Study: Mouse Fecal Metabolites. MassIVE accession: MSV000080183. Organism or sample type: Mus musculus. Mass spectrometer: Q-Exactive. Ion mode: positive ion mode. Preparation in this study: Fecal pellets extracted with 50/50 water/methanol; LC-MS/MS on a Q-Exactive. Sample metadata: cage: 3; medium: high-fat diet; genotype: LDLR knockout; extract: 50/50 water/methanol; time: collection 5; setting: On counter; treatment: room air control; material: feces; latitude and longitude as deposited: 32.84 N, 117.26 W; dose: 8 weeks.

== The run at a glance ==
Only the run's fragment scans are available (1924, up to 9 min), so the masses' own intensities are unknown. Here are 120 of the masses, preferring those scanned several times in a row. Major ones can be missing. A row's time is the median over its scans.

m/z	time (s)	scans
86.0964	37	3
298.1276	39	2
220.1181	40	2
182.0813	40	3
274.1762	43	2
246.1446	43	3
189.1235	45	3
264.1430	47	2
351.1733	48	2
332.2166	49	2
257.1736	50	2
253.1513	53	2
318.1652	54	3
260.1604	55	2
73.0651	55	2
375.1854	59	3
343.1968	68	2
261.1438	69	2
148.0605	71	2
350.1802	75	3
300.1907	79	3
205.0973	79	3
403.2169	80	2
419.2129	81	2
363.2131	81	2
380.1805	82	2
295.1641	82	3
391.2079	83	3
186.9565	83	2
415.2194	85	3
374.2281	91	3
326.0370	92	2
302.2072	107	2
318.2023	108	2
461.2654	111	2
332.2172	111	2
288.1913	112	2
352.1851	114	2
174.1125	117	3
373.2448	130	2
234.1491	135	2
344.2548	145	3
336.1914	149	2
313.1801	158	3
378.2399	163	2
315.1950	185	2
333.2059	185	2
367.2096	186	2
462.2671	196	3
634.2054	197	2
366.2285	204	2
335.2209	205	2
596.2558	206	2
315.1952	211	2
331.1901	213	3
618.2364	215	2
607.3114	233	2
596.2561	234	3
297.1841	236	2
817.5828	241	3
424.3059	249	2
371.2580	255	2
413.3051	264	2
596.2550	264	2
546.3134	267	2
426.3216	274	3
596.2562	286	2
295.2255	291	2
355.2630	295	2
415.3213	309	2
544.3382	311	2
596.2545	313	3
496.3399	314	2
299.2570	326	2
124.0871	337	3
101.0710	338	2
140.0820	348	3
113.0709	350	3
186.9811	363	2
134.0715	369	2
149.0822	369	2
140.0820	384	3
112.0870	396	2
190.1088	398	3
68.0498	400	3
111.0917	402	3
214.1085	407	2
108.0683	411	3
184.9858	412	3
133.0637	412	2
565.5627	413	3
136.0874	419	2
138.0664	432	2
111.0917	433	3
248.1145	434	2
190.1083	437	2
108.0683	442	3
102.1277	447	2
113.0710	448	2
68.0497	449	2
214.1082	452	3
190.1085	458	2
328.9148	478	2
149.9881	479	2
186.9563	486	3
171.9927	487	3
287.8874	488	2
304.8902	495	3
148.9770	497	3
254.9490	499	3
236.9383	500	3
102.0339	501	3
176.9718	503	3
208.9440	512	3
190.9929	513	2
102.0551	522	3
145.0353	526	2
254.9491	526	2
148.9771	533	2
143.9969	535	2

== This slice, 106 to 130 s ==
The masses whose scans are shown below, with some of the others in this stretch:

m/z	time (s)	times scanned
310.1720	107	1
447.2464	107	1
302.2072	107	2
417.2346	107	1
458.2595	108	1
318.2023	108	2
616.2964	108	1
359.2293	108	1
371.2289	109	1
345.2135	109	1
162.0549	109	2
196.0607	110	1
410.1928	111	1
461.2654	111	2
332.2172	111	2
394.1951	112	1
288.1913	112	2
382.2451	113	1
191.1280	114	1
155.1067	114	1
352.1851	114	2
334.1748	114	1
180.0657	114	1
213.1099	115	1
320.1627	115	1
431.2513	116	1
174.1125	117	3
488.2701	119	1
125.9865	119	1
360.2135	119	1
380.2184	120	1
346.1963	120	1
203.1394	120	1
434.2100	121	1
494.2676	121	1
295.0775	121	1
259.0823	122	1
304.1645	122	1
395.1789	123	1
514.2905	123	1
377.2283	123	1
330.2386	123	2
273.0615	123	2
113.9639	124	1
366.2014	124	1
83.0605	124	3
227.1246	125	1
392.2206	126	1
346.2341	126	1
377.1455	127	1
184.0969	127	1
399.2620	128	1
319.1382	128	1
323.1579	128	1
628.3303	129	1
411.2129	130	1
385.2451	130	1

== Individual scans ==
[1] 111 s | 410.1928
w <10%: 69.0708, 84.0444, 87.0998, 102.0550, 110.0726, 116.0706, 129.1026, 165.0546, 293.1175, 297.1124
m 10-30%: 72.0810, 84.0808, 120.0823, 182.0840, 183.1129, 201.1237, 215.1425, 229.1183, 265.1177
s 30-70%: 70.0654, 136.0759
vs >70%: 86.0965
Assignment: [M+H]+ of C19H27N3O7; a weak lead is Ile-Asp-Tyr, CCC(C)C(N)C(=O)NC(CC(=O)O)C(=O)NC(Cc1ccc(O)cc1)C(=O)O or something close to it. Confidence 0.52. Likely class: Polypeptides.
Fragment ions: 69.0708 = C5H9+ | 70.0654 = C4H8N+ | 72.0810 = C4H10N+ | 84.0444 = C4H6NO+ | 84.0808 = C5H10N+ | 86.0965 = C5H12N+ | 102.0550 = C4H8NO2+ | 116.0706 = C5H10NO2+ | 129.1026 = C6H13N2O+ | 136.0759 = C8H10NO+ | 165.0546 = C9H9O3+ | 182.0840 = C12H10N2+• | 183.1129 = C9H15N2O2+ | 201.1237 = C9H17N2O3+ | 215.1425 = C15H19O+ | 229.1183 = C10H17N2O4+ | 265.1177 = C13H17N2O4+ | 297.1124 = C18H17O4+
Possible structures for C19H27N3O7 [M+H]+ (probability): Ile-Asp-Tyr, CCC(C)C(N)C(=O)NC(CC(=O)O)C(=O)NC(Cc1ccc(O)cc1)C(=O)O 37% | Leu-Asp-Tyr, CC(C)CC(N)C(=O)NC(CC(=O)O)C(=O)NC(Cc1ccc(O)cc1)C(=O)O 8% | other 55%

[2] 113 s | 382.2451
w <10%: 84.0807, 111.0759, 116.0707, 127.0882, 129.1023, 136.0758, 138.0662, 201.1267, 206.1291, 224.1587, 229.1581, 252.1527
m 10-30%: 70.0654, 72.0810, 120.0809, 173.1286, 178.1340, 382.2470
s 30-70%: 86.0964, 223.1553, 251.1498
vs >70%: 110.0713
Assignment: [M+H]+ of C18H31N5O4; a weak lead is CCC(C)C(NC(=O)C(Cc1cnc[nH]1)NC(=O)C(N)CC(C)C)C(=O)O or something close to it. Confidence 0.52. Likely class: Polypeptides.
Fragment ions: 70.0654 = C4H8N+ | 72.0810 = C4H10N+ | 84.0807 = C5H10N+ | 86.0964 = C5H12N+ | 110.0713 = C5H8N3+ | 116.0707 = C5H10NO2+ | 120.0809 = C8H10N+ | 129.1023 = C6H13N2O+ | 136.0758 = C8H10NO+ | 138.0662 = C6H8N3O+ | 173.1286 = C8H17N2O2+ | 178.1340 = C10H16N3+ | 201.1267 = C14H17O+ | 206.1291 = C11H16N3O+ | 223.1553 = C11H19N4O+ | 251.1498 = C12H19N4O2+ | 382.2470 = C18H32N5O4+ precursor

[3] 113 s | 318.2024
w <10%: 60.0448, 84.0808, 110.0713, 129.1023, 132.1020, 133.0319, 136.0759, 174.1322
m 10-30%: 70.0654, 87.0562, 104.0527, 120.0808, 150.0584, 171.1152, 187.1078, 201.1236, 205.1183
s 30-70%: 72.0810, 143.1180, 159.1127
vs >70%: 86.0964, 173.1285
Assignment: C14H28N3O5+; most likely C14H27N3O5 as [M+H]+. No structure assigned. Confidence 0.94. Likely class: Carboxylic acids and derivatives.
Fragment ions: 60.0448 = C2H6NO+ | 70.0654 = C4H8N+ | 72.0810 = C4H10N+ | 84.0808 = C5H10N+ | 86.0964 = C5H12N+ | 87.0562 = C3H7N2O+ | 110.0713 = C5H8N3+ | 120.0808 = C8H10N+ | 129.1023 = C6H13N2O+ | 132.1020 = C6H14NO2+ | 136.0759 = C8H10NO+ | 143.1180 = C7H15N2O+ | 159.1127 = C7H15N2O2+ | 173.1285 = C8H17N2O2+ | 187.1078 = C8H15N2O3+ | 201.1236 = C9H17N2O3+ | 205.1183 = C8H17N2O4+
Possible structures for C14H27N3O5 [M+H]+ (probability): Ser-Val-Ile, CCC(C)C(NC(=O)C(NC(=O)C(N)CO)C(C)C)C(=O)O 20% | Ser-Val-Leu, CC(C)CC(NC(=O)C(NC(=O)C(N)CO)C(C)C)C(=O)O 15% | Ser-Leu-Val, CC(C)CC(NC(=O)C(N)CO)C(=O)NC(C(=O)O)C(C)C 7% | other 58%

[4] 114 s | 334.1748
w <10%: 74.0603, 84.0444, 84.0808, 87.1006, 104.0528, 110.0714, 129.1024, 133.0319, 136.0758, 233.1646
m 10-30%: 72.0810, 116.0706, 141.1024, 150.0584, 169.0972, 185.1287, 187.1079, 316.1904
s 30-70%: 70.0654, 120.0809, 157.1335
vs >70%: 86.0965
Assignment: Best ion formula, uncertain: C17H24N3O4+. Confidence 0.64.
Fragment ions: 70.0654 = C4H8N+ | 72.0810 = C4H10N+ | 74.0603 = C3H8NO+ | 84.0444 = C4H6NO+ | 84.0808 = C5H10N+ | 86.0965 = C5H12N+ | 110.0714 = C5H8N3+ | 116.0706 = C5H10NO2+ | 120.0809 = C8H10N+ | 129.1024 = C6H13N2O+ | 136.0758 = C8H10NO+ | 141.1024 = C7H13N2O+ | 157.1335 = C8H17N2O+ | 169.0972 = C8H13N2O2+ | 185.1287 = C9H17N2O2+ | 187.1079 = C8H15N2O3+ | 233.1646 = C14H21N2O+

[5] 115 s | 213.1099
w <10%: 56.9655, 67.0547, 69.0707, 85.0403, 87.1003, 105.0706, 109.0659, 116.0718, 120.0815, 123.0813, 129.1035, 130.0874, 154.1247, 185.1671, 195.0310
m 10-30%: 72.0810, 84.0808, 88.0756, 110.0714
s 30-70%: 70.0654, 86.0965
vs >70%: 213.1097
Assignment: Small ions: 120.0815 C8H10N+, 88.0756 C4H10NO+, 84.0808 C5H10N+, 72.0810 C4H10N+, 70.0654 C4H8N+, 69.0707 C5H9+. Possible markers: 84.0808 (lysine or pipecolate immonium), 70.0654 (proline immonium). No formula scored well. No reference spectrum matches.

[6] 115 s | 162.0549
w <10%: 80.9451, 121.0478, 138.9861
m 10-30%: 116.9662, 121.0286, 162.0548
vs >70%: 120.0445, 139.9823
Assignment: [M+H-H2O]+ of C9H9NO3, probably 4-Acetamidobenzoic acid, CC(=O)Nc1ccc(C(=O)O)cc1. Confidence 0.80.
Fragment ions: 120.0445 = C7H6NO+ loss of C2H2O | 121.0286 = C7H5O2+ loss of C2H3N | 162.0548 = C9H8NO2+ precursor
Possible structures for C9H9NO3 [M+H-H2O]+ (probability): 4-Acetamidobenzoic acid, CC(=O)Nc1ccc(C(=O)O)cc1 80% | N-Acetylanthranilic acid, CC(=O)Nc1ccccc1C(=O)O 4% | other 16%

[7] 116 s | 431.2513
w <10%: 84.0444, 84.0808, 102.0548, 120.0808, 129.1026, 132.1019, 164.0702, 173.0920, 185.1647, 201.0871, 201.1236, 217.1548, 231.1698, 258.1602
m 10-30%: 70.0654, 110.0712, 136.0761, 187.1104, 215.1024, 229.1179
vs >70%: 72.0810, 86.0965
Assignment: [M+H]+ of C19H34N4O7; a weak lead is CCC(C)C(N)C(=O)NC(C)C(=O)NC(C(=O)NC(CCC(=O)O)C(=O)O)C(C)C or something close to it. Confidence 0.51.
Fragment ions: 70.0654 = C4H8N+ | 72.0810 = C4H10N+ | 84.0444 = C4H6NO+ | 84.0808 = C5H10N+ | 86.0965 = C5H12N+ | 102.0548 = C4H8NO2+ | 110.0712 = C5H8N3+ | 120.0808 = C8H10N+ | 129.1026 = C6H13N2O+ | 132.1019 = C6H14NO2+ | 136.0761 = C8H10NO+ | 164.0702 = C9H10NO2+ | 173.0920 = C7H13N2O3+ | 185.1647 = C10H21N2O+ | 187.1104 = C11H13N3+• | 201.0871 = C8H13N2O4+ | 201.1236 = C9H17N2O3+ | 215.1024 = C9H15N2O4+ | 217.1548 = C10H21N2O3+ | 229.1179 = C10H17N2O4+ | 231.1698 = C11H23N2O3+

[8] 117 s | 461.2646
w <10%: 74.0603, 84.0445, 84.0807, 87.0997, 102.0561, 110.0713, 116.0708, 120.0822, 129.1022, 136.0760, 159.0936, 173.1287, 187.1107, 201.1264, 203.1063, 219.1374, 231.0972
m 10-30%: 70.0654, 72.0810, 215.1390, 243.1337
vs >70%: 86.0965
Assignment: Small ions: 116.0708 C5H10NO2+, 86.0965 C5H12N+, 84.0807 C5H10N+, 84.0445 C4H6NO+, 74.0603 C3H8NO+, 72.0810 C4H10N+, 70.0654 C4H8N+. Possible markers: 86.0965 (leucine or isoleucine immonium), 70.0654 (proline immonium). Ranked ion formulas (unconfirmed): C25H37N2O6+, score 0.26. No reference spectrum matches.

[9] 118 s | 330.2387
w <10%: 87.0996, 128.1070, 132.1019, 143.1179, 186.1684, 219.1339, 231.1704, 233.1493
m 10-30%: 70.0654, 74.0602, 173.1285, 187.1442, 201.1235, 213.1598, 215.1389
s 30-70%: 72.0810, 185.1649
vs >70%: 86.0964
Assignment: C16H32N3O4+; most likely C16H31N3O4 as [M+H]+. No structure assigned. Confidence 0.96.
Fragment ions: 70.0654 = C4H8N+ | 72.0810 = C4H10N+ | 74.0602 = C3H8NO+ | 86.0964 = C5H12N+ | 128.1070 = C7H14NO+ | 132.1019 = C6H14NO2+ | 143.1179 = C7H15N2O+ | 173.1285 = C8H17N2O2+ | 185.1649 = C10H21N2O+ | 187.1442 = C9H19N2O2+ | 201.1235 = C9H17N2O3+ | 213.1598 = C11H21N2O2+ | 215.1389 = C10H19N2O3+ | 219.1339 = C9H19N2O4+ | 231.1704 = C11H23N2O3+ loss of C5H9NO | 233.1493 = C10H21N2O4+ loss of C6H11N
Possible structures for C16H31N3O4 [M+H]+ (probability): Leu-Val-Val, CC(C)CC(N)C(=O)NC(C(=O)NC(C(=O)O)C(C)C)C(C)C 11% | Ile-Val-Val, CCC(C)C(N)C(=O)NC(C(=O)NC(C(=O)O)C(C)C)C(C)C 5% | Val-Ile-Val, CCC(C)C(NC(=O)C(N)C(C)C)C(=O)NC(C(=O)O)C(C)C 5% | Val-Leu-Val, CC(C)CC(NC(=O)C(N)C(C)C)C(=O)NC(C(=O)O)C(C)C 3% | other 76%

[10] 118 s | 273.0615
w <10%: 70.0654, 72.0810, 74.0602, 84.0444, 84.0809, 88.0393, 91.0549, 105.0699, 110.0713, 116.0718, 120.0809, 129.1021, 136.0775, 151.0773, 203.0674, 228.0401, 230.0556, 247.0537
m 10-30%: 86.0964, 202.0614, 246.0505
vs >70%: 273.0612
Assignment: Likely metal adduct ion. Confidence 0.66.

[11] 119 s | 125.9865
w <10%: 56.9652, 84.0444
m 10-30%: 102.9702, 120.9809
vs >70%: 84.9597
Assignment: Likely calcium adduct ion: CaC3H4NO2+. Confidence 0.65.

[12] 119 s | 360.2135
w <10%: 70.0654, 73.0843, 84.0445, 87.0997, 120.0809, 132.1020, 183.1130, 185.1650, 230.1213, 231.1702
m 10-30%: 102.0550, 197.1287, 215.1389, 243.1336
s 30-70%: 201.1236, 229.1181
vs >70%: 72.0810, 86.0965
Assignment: C16H30N3O6+; most likely C16H29N3O6 as [M+H]+. No structure assigned. Confidence 1.00.
Fragment ions: 70.0654 = C4H8N+ | 72.0810 = C4H10N+ | 84.0445 = C4H6NO+ | 86.0965 = C5H12N+ | 102.0550 = C4H8NO2+ | 120.0809 = C8H10N+ | 132.1020 = C6H14NO2+ | 183.1130 = C9H15N2O2+ | 185.1650 = C10H21N2O+ | 197.1287 = C10H17N2O2+ | 201.1236 = C9H17N2O3+ | 215.1389 = C10H19N2O3+ | 229.1181 = C10H17N2O4+ | 231.1702 = C11H23N2O3+ | 243.1336 = C11H19N2O4+
Possible structures for C16H29N3O6 [M+H]+ (probability): Val-Glu-Ile, CCC(C)C(NC(=O)C(CCC(=O)O)NC(=O)C(N)C(C)C)C(=O)O 7% | Glu-Val-Ile, CCC(C)C(NC(=O)C(NC(=O)C(N)CCC(=O)O)C(C)C)C(=O)O 3% | other 90%

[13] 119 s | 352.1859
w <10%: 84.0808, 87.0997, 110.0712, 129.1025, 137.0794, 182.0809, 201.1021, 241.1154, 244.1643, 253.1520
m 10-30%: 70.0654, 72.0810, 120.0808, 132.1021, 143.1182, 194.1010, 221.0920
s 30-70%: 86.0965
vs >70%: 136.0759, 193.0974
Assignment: [M+H]+ of C17H25N3O5; a weak lead is Gly-Tyr-Ile, CCC(C)C(NC(=O)C(Cc1ccc(O)cc1)NC(=O)CN)C(=O)O or something close to it. Confidence 0.52.
Fragment ions: 70.0654 = C4H8N+ | 72.0810 = C4H10N+ | 84.0808 = C5H10N+ | 86.0965 = C5H12N+ | 110.0712 = C5H8N3+ | 120.0808 = C8H10N+ | 129.1025 = C6H13N2O+ | 132.1021 = C6H14NO2+ | 136.0759 = C8H10NO+ | 143.1182 = C7H15N2O+ | 182.0809 = C9H12NO3+ | 193.0974 = C10H13N2O2+ | 201.1021 = C12H13N2O+ | 221.0920 = C11H13N2O3+ | 244.1643 = C11H22N3O3+
Possible structures for C17H25N3O5 [M+H]+ (probability): Gly-Tyr-Ile, CCC(C)C(NC(=O)C(Cc1ccc(O)cc1)NC(=O)CN)C(=O)O 8% | Gly-Tyr-Leu, CC(C)CC(NC(=O)C(Cc1ccc(O)cc1)NC(=O)CN)C(=O)O 5% | Gly-Leu-Tyr, CC(C)CC(NC(=O)CN)C(=O)NC(Cc1ccc(O)cc1)C(=O)O 4% | other 83%

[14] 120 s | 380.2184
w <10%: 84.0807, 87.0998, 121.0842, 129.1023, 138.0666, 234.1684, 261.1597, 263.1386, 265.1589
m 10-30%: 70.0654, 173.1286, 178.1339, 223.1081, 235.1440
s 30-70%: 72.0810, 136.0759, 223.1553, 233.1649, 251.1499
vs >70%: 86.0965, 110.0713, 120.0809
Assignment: C19H30N3O5+; most likely C19H29N3O5 as [M+H]+. No structure assigned. Confidence 0.95.
Fragment ions: 70.0654 = C4H8N+ | 72.0810 = C4H10N+ | 84.0807 = C5H10N+ | 86.0965 = C5H12N+ | 110.0713 = C5H8N3+ | 120.0809 = C8H10N+ | 129.1023 = C6H13N2O+ | 136.0759 = C8H10NO+ | 138.0666 = C6H8N3O+ | 173.1286 = C8H17N2O2+ | 178.1339 = C10H16N3+ | 223.1081 = C11H15N2O3+ | 223.1553 = C10H23O5+ | 233.1649 = C14H21N2O+ | 235.1440 = C13H19N2O2+ | 261.1597 = C15H21N2O2+ | 263.1386 = C14H19N2O3+
Possible structures for C19H29N3O5 [M+H]+ (probability): Ile-Phe-Thr, CCC(C)C(N)C(=O)NC(Cc1ccccc1)C(=O)NC(C(=O)O)C(C)O 11% | Leu-Phe-Thr, CC(C)CC(N)C(=O)NC(Cc1ccccc1)C(=O)NC(C(=O)O)C(C)O 10% | other 79%

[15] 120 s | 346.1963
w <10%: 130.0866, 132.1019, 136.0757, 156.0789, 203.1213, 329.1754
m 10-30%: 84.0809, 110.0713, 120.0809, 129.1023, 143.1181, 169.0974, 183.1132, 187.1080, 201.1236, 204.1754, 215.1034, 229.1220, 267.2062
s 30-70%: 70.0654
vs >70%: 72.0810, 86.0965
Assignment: Best ion formula, uncertain: C15H28N3O6+. Confidence 0.63.
Fragment ions: 70.0654 = C4H8N+ | 72.0810 = C4H10N+ | 84.0809 = C5H10N+ | 86.0965 = C5H12N+ | 110.0713 = C5H8N3+ | 120.0809 = C8H10N+ | 129.1023 = C6H13N2O+ | 130.0866 = C6H12NO2+ | 132.1019 = C6H14NO2+ | 136.0757 = C8H10NO+ | 143.1181 = C7H15N2O+ | 169.0974 = C8H13N2O2+ | 183.1132 = C9H15N2O2+ | 187.1080 = C8H15N2O3+ | 201.1236 = C9H17N2O3+ | 204.1754 = C14H22N+ | 215.1034 = C9H15N2O4+ | 229.1220 = C13H15N3O+•
Possible structures for C15H27N3O6 [M+H]+ (probability): Leu-Asp-Val, CC(C)CC(N)C(=O)NC(CC(=O)O)C(=O)NC(C(=O)O)C(C)C 15% | Val-Asp-Leu, CC(C)CC(NC(=O)C(CC(=O)O)NC(=O)C(N)C(C)C)C(=O)O 9% | Val-Asp-Ile, CCC(C)C(NC(=O)C(CC(=O)O)NC(=O)C(N)C(C)C)C(=O)O 8% | Ile-Asp-Val, CCC(C)C(N)C(=O)NC(CC(=O)O)C(=O)NC(C(=O)O)C(C)C 6% | Asp-Ile-Val, CCC(C)C(NC(=O)C(N)CC(=O)O)C(=O)NC(C(=O)O)C(C)C 5% | other 57%

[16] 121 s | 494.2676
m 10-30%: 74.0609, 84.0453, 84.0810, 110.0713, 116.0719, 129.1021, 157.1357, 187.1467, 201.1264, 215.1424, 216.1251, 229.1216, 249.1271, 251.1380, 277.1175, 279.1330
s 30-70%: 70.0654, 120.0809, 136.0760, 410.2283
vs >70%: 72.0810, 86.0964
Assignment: Small ions: 120.0809 C8H10N+, 86.0964 C5H12N+, 84.0810 C5H10N+, 84.0453 C4H6NO+, 74.0609 C3H8NO+, 72.0810 C4H10N+, 70.0654 C4H8N+. Possible markers: 120.0809 (phenylalanine immonium), 86.0964 (leucine or isoleucine immonium), 84.0810 (lysine or pipecolate immonium). No formula scored well. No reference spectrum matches.

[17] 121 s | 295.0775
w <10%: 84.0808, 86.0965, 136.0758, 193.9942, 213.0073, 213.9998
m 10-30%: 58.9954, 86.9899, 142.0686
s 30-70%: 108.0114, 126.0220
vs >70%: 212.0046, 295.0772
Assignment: C10H19N2O4S2+; most likely C10H18N2O4S2 as [M+H]+. No structure assigned. Confidence 0.81. Likely class: Carboxylic acids and derivatives.
Fragment ions: 58.9954 = C2H3S+ | 84.0808 = C5H10N+ | 86.0965 = C5H12N+ | 86.9899 = C3H3OS+ | 108.0114 = C2H6NO2S+ | 126.0220 = C2H8NO3S+ | 136.0758 = C8H10NO+ | 142.0686 = C7H12NS+ | 193.9942 = C5H8NO3S2+ | 212.0046 = C5H10NO4S2+ loss of C5H9N | 213.9998 = C8H8NO2S2+ | 295.0772 = C10H19N2O4S2+ precursor
Possible structures for C10H18N2O4S2 [M+H]+ (probability): CCC(C)C1=NC(C(=O)NCCS(=O)(=O)O)CS1 48% | other 52%

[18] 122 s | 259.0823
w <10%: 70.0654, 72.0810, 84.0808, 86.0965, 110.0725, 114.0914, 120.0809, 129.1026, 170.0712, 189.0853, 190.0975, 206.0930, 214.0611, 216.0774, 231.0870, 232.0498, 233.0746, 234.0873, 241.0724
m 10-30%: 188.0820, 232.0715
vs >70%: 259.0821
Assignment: C12H11N4O3+; most likely C12H10N4O3 as [M+H]+. No structure assigned. Confidence 0.85. Likely class: Pteridines and derivatives.
Fragment ions: 170.0712 = C10H8N3+ loss of C2H3NO3 | 188.0820 = C10H10N3O+ loss of C2HNO2 | 214.0611 = C11H8N3O2+ loss of CH3NO | 216.0774 = C11H10N3O2+ loss of HNCO | 231.0870 = C11H11N4O2+ loss of CO | 232.0715 = C11H10N3O3+ loss of HCN | 241.0724 = C12H9N4O2+ loss of H2O | 259.0821 = C12H11N4O3+ precursor
Possible structures for C12H10N4O3 [M+H]+ (probability): 11-hydroxylumichrome, Cc1cc2nc3[nH]c(=O)[nH]c(=O)c3nc2cc1CO 17% | 8-methoxy-7-methyl-1H-benzo[g]pteridine-2,4-dione, COc1cc2nc3[nH]c(=O)[nH]c(=O)c3nc2cc1C 4% | 8-(hydroxymethyl)-7-methyl-1H-benzo[g]pteridine-2,4-dione, Cc1cc2nc3c(=O)[nH]c(=O)nc-3[nH]c2cc1CO (in silico) 3% | other 76%

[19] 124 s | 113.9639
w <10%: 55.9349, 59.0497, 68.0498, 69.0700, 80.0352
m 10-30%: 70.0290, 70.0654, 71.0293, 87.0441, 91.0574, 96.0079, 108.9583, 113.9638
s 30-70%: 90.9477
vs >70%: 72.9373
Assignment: Likely iron adduct ion: FeC2H4NO+. Confidence 0.97.

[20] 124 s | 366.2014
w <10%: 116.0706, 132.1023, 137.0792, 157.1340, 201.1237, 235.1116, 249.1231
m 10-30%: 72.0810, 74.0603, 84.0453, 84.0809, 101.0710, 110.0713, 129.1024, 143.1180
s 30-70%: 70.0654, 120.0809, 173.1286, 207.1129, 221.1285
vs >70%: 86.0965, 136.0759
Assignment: [M+H]+ of C18H27N3O5; a weak lead is Ala-Tyr-Ile, CCC(C)C(NC(=O)C(Cc1ccc(O)cc1)NC(=O)C(C)N)C(=O)O or something close to it. Confidence 0.52.
Fragment ions: 70.0654 = C4H8N+ | 72.0810 = C4H10N+ | 74.0603 = C3H8NO+ | 84.0453 = C4H6NO+ | 84.0809 = C5H10N+ | 86.0965 = C5H12N+ | 101.0710 = C4H9N2O+ | 110.0713 = C5H8N3+ | 116.0706 = C5H10NO2+ | 120.0809 = C8H10N+ | 129.1024 = C6H13N2O+ | 132.1023 = C6H14NO2+ | 136.0759 = C8H10NO+ | 143.1180 = C7H15N2O+ | 157.1340 = C8H17N2O+ | 173.1286 = C8H17N2O2+ | 201.1237 = C9H17N2O3+ | 207.1129 = C11H15N2O2+ | 221.1285 = C12H17N2O2+ | 235.1116 = C17H15O+ | 249.1231 = C13H17N2O3+

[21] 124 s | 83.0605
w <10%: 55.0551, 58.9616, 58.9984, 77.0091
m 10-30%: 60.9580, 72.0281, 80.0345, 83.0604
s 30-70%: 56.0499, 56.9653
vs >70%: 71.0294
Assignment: The ion is C4H7N2+. This scan alone may not settle the call. Much of the strong signal is not assigned to this ion.

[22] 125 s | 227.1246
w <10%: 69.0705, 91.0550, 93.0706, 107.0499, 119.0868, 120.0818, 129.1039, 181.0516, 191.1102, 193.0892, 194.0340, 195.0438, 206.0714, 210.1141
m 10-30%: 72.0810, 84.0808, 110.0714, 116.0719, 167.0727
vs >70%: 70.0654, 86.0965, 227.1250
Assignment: Small ions: 69.0705 C5H9+. No formula scored well. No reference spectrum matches.

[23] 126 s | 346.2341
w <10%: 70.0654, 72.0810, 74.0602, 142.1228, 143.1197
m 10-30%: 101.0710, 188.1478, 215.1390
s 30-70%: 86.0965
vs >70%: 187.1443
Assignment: C16H32N3O5+; most likely C16H31N3O5 as [M+H]+. No structure assigned. Confidence 0.97. Likely class: Polypeptides.
Fragment ions: 70.0654 = C4H8N+ | 72.0810 = C4H10N+ | 74.0602 = C3H8NO+ | 86.0965 = C5H12N+ | 101.0710 = C4H9N2O+ | 142.1228 = C8H16NO+ | 187.1443 = C9H19N2O2+ | 215.1390 = C10H19N2O3+
Possible structures for C16H31N3O5 [M+H]+ (probability): Thr-Ile-Ile, CCC(C)C(NC(=O)C(NC(=O)C(N)C(C)O)C(C)CC)C(=O)O 13% | Thr-Ile-Leu, CCC(C)C(NC(=O)C(N)C(C)O)C(=O)NC(CC(C)C)C(=O)O 7% | Thr-Leu-Ile, CCC(C)C(NC(=O)C(CC(C)C)NC(=O)C(N)C(C)O)C(=O)O 5% | other 75%

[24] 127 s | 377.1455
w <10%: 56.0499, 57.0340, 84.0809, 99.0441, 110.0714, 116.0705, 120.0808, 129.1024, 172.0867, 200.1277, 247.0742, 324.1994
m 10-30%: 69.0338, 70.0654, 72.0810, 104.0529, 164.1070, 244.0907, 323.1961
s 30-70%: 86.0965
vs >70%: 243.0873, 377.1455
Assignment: [M+H]+ of C17H20N4O6, probably Riboflavin, Cc1cc2nc3c(=O)[nH]c(=O)nc-3n(CC(O)C(O)C(O)CO)c2cc1C. Confidence 0.81. Likely class: Pteridines and derivatives.
Fragment ions: 56.0499 = C3H6N+ | 57.0340 = C3H5O+ | 69.0338 = C4H5O+ | 70.0654 = C4H8N+ | 72.0810 = C4H10N+ | 84.0809 = C5H10N+ | 86.0965 = C5H12N+ | 99.0441 = C5H7O2+ | 110.0714 = C5H8N3+ | 116.0705 = C5H10NO2+ | 120.0808 = C8H10N+ | 129.1024 = C6H13N2O+ | 164.1070 = C10H14NO+ | 172.0867 = C10H10N3+ | 377.1455 = C17H21N4O6+ precursor
Possible structures for C17H20N4O6 [M+H]+ (probability): Riboflavin, Cc1cc2nc3c(=O)[nH]c(=O)nc-3n(CC(O)C(O)C(O)CO)c2cc1C 81% | Cc1cc2nc3[nH]c(=O)n(CC(O)C(O)C(O)CO)c(=O)c3nc2cc1C 4% | other 15%

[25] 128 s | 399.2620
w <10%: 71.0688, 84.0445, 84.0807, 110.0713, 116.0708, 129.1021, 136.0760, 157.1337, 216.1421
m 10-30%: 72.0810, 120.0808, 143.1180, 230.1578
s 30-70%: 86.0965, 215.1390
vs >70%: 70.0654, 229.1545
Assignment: [M+H]+ of C19H34N4O5; a weak lead is CCC(C)C(NC(=O)C1CCCN1C(=O)C(NC(=O)C(C)N)C(C)C)C(=O)O or something close to it. Confidence 0.52. Likely class: Polypeptides.
Fragment ions: 70.0654 = C4H8N+ | 72.0810 = C4H10N+ | 84.0445 = C4H6NO+ | 84.0807 = C5H10N+ | 86.0965 = C5H12N+ | 110.0713 = C5H8N3+ | 116.0708 = C5H10NO2+ | 120.0808 = C8H10N+ | 129.1021 = C6H13N2O+ | 136.0760 = C8H10NO+ | 143.1180 = C7H15N2O+ | 157.1337 = C8H17N2O+ | 215.1390 = C10H19N2O3+ | 229.1545 = C11H21N2O3+
Possible structures for C19H34N4O5 [M+H]+ (probability): CCC(C)C(NC(=O)C1CCCN1C(=O)C(NC(=O)C(C)N)C(C)C)C(=O)O 12% | CCC(C)C(NC(=O)C1CCCN1C(=O)C(C)NC(=O)C(N)C(C)C)C(=O)O (in silico) 4% | other 84%

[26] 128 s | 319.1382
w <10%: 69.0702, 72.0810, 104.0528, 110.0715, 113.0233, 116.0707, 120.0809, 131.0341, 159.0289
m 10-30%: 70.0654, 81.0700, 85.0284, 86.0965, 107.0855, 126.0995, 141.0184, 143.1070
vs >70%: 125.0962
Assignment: Precursor loses C6H8O6 to 143.1070. Small ions: 143.1070 C8H15O2+, 120.0809 C8H10N+, 116.0707 C5H10NO2+, 113.0233 C5H5O3+, 107.0855 C8H11+, 86.0965 C5H12N+, 85.0284 C4H5O2+, 81.0700 C6H9+, 72.0810 C4H10N+, 70.0654 C4H8N+. No formula scored well. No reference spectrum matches.

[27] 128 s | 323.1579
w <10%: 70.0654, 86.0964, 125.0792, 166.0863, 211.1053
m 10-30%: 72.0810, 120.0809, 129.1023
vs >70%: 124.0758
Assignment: Best ion formula, uncertain: C16H23N2O5+. Confidence 0.70.
Fragment ions: 70.0654 = C4H8N+ | 72.0810 = C4H10N+ | 86.0964 = C5H12N+ | 120.0809 = C8H10N+ | 124.0758 = C7H10NO+ | 129.1023 = C6H13N2O+ | 166.0863 = C9H12NO2+

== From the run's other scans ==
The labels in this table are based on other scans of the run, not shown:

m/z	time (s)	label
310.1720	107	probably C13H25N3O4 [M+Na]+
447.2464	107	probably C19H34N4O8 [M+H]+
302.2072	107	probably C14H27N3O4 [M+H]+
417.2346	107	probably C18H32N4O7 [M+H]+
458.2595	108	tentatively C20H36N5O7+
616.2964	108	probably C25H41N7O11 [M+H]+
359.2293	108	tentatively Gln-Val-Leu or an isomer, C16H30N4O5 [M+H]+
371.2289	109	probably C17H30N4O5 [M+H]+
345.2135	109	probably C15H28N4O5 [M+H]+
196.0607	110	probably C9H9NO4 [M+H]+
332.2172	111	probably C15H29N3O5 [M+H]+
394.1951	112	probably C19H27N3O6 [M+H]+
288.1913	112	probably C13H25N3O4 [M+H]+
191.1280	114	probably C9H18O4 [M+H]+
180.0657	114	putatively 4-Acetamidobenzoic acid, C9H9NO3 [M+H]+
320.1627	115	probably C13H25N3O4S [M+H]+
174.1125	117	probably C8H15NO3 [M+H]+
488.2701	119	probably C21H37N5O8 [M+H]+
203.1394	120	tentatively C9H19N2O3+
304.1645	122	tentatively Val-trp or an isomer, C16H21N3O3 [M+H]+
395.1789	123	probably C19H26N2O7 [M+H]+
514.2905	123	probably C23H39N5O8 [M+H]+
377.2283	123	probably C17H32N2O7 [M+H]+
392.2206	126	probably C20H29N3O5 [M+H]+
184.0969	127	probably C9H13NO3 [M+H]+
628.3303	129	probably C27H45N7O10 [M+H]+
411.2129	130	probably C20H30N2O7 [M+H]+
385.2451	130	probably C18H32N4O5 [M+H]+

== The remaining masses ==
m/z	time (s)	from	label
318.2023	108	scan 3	probably C14H27N3O5 [M+H]+
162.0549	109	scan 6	likely 4-Acetamidobenzoic acid, C9H9NO3 [M+H-H2O]+
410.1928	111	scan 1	tentatively Ile-Asp-Tyr or an isomer, C19H27N3O7 [M+H]+
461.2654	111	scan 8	unlabelled
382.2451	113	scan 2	tentatively CCC(C)C(NC(=O)C(Cc1cnc[nH]1)NC(=O)C(N)CC(C)C)C(=O)O or an isomer, C18H31N5O4 [M+H]+
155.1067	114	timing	probably [M+H-2H2O]+ of the molecule that gives 191.1280 (C9H18O4)
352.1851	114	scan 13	tentatively Gly-Tyr-Ile or an isomer, C17H25N3O5 [M+H]+
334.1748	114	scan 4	tentatively C17H24N3O4+
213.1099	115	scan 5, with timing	probably [M+Na]+ of the molecule that gives 191.1280 (C9H18O4)
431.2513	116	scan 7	tentatively CCC(C)C(N)C(=O)NC(C)C(=O)NC(C(=O)NC(CCC(=O)O)C(=O)O)C(C)C or an isomer, C19H34N4O7 [M+H]+
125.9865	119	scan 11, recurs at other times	probably a calcium adduct ion (perhaps background, or a peak's tail)
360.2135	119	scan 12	probably C16H29N3O6 [M+H]+
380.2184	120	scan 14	probably C19H29N3O5 [M+H]+
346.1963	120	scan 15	tentatively C15H28N3O6+
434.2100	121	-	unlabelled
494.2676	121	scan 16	unlabelled
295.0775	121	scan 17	probably C10H18N2O4S2 [M+H]+
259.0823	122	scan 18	probably C12H10N4O3 [M+H]+
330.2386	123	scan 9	probably C16H31N3O4 [M+H]+
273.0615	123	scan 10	probably a metal adduct ion
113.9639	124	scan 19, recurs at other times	probably an iron adduct ion (perhaps background, or a peak's tail)
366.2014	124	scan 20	tentatively Ala-Tyr-Ile or an isomer, C18H27N3O5 [M+H]+
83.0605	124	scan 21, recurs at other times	probably C4H7N2+ (the spectrum may be mixed) (perhaps background, or a peak's tail)
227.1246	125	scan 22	unlabelled
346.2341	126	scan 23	probably C16H31N3O5 [M+H]+
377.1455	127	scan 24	likely Riboflavin, C17H20N4O6 [M+H]+
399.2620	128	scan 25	tentatively CCC(C)C(NC(=O)C1CCCN1C(=O)C(NC(=O)C(C)N)C(C)C)C(=O)O or an isomer, C19H34N4O5 [M+H]+
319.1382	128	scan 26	unlabelled
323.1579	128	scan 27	tentatively C16H23N2O5+

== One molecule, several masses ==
- At 114 s, 3 masses probably come from one molecule, C9H18O4: 191.1280 [M+H]+, 213.1099 [M+Na]+ and 155.1067 [M+H-2H2O]+.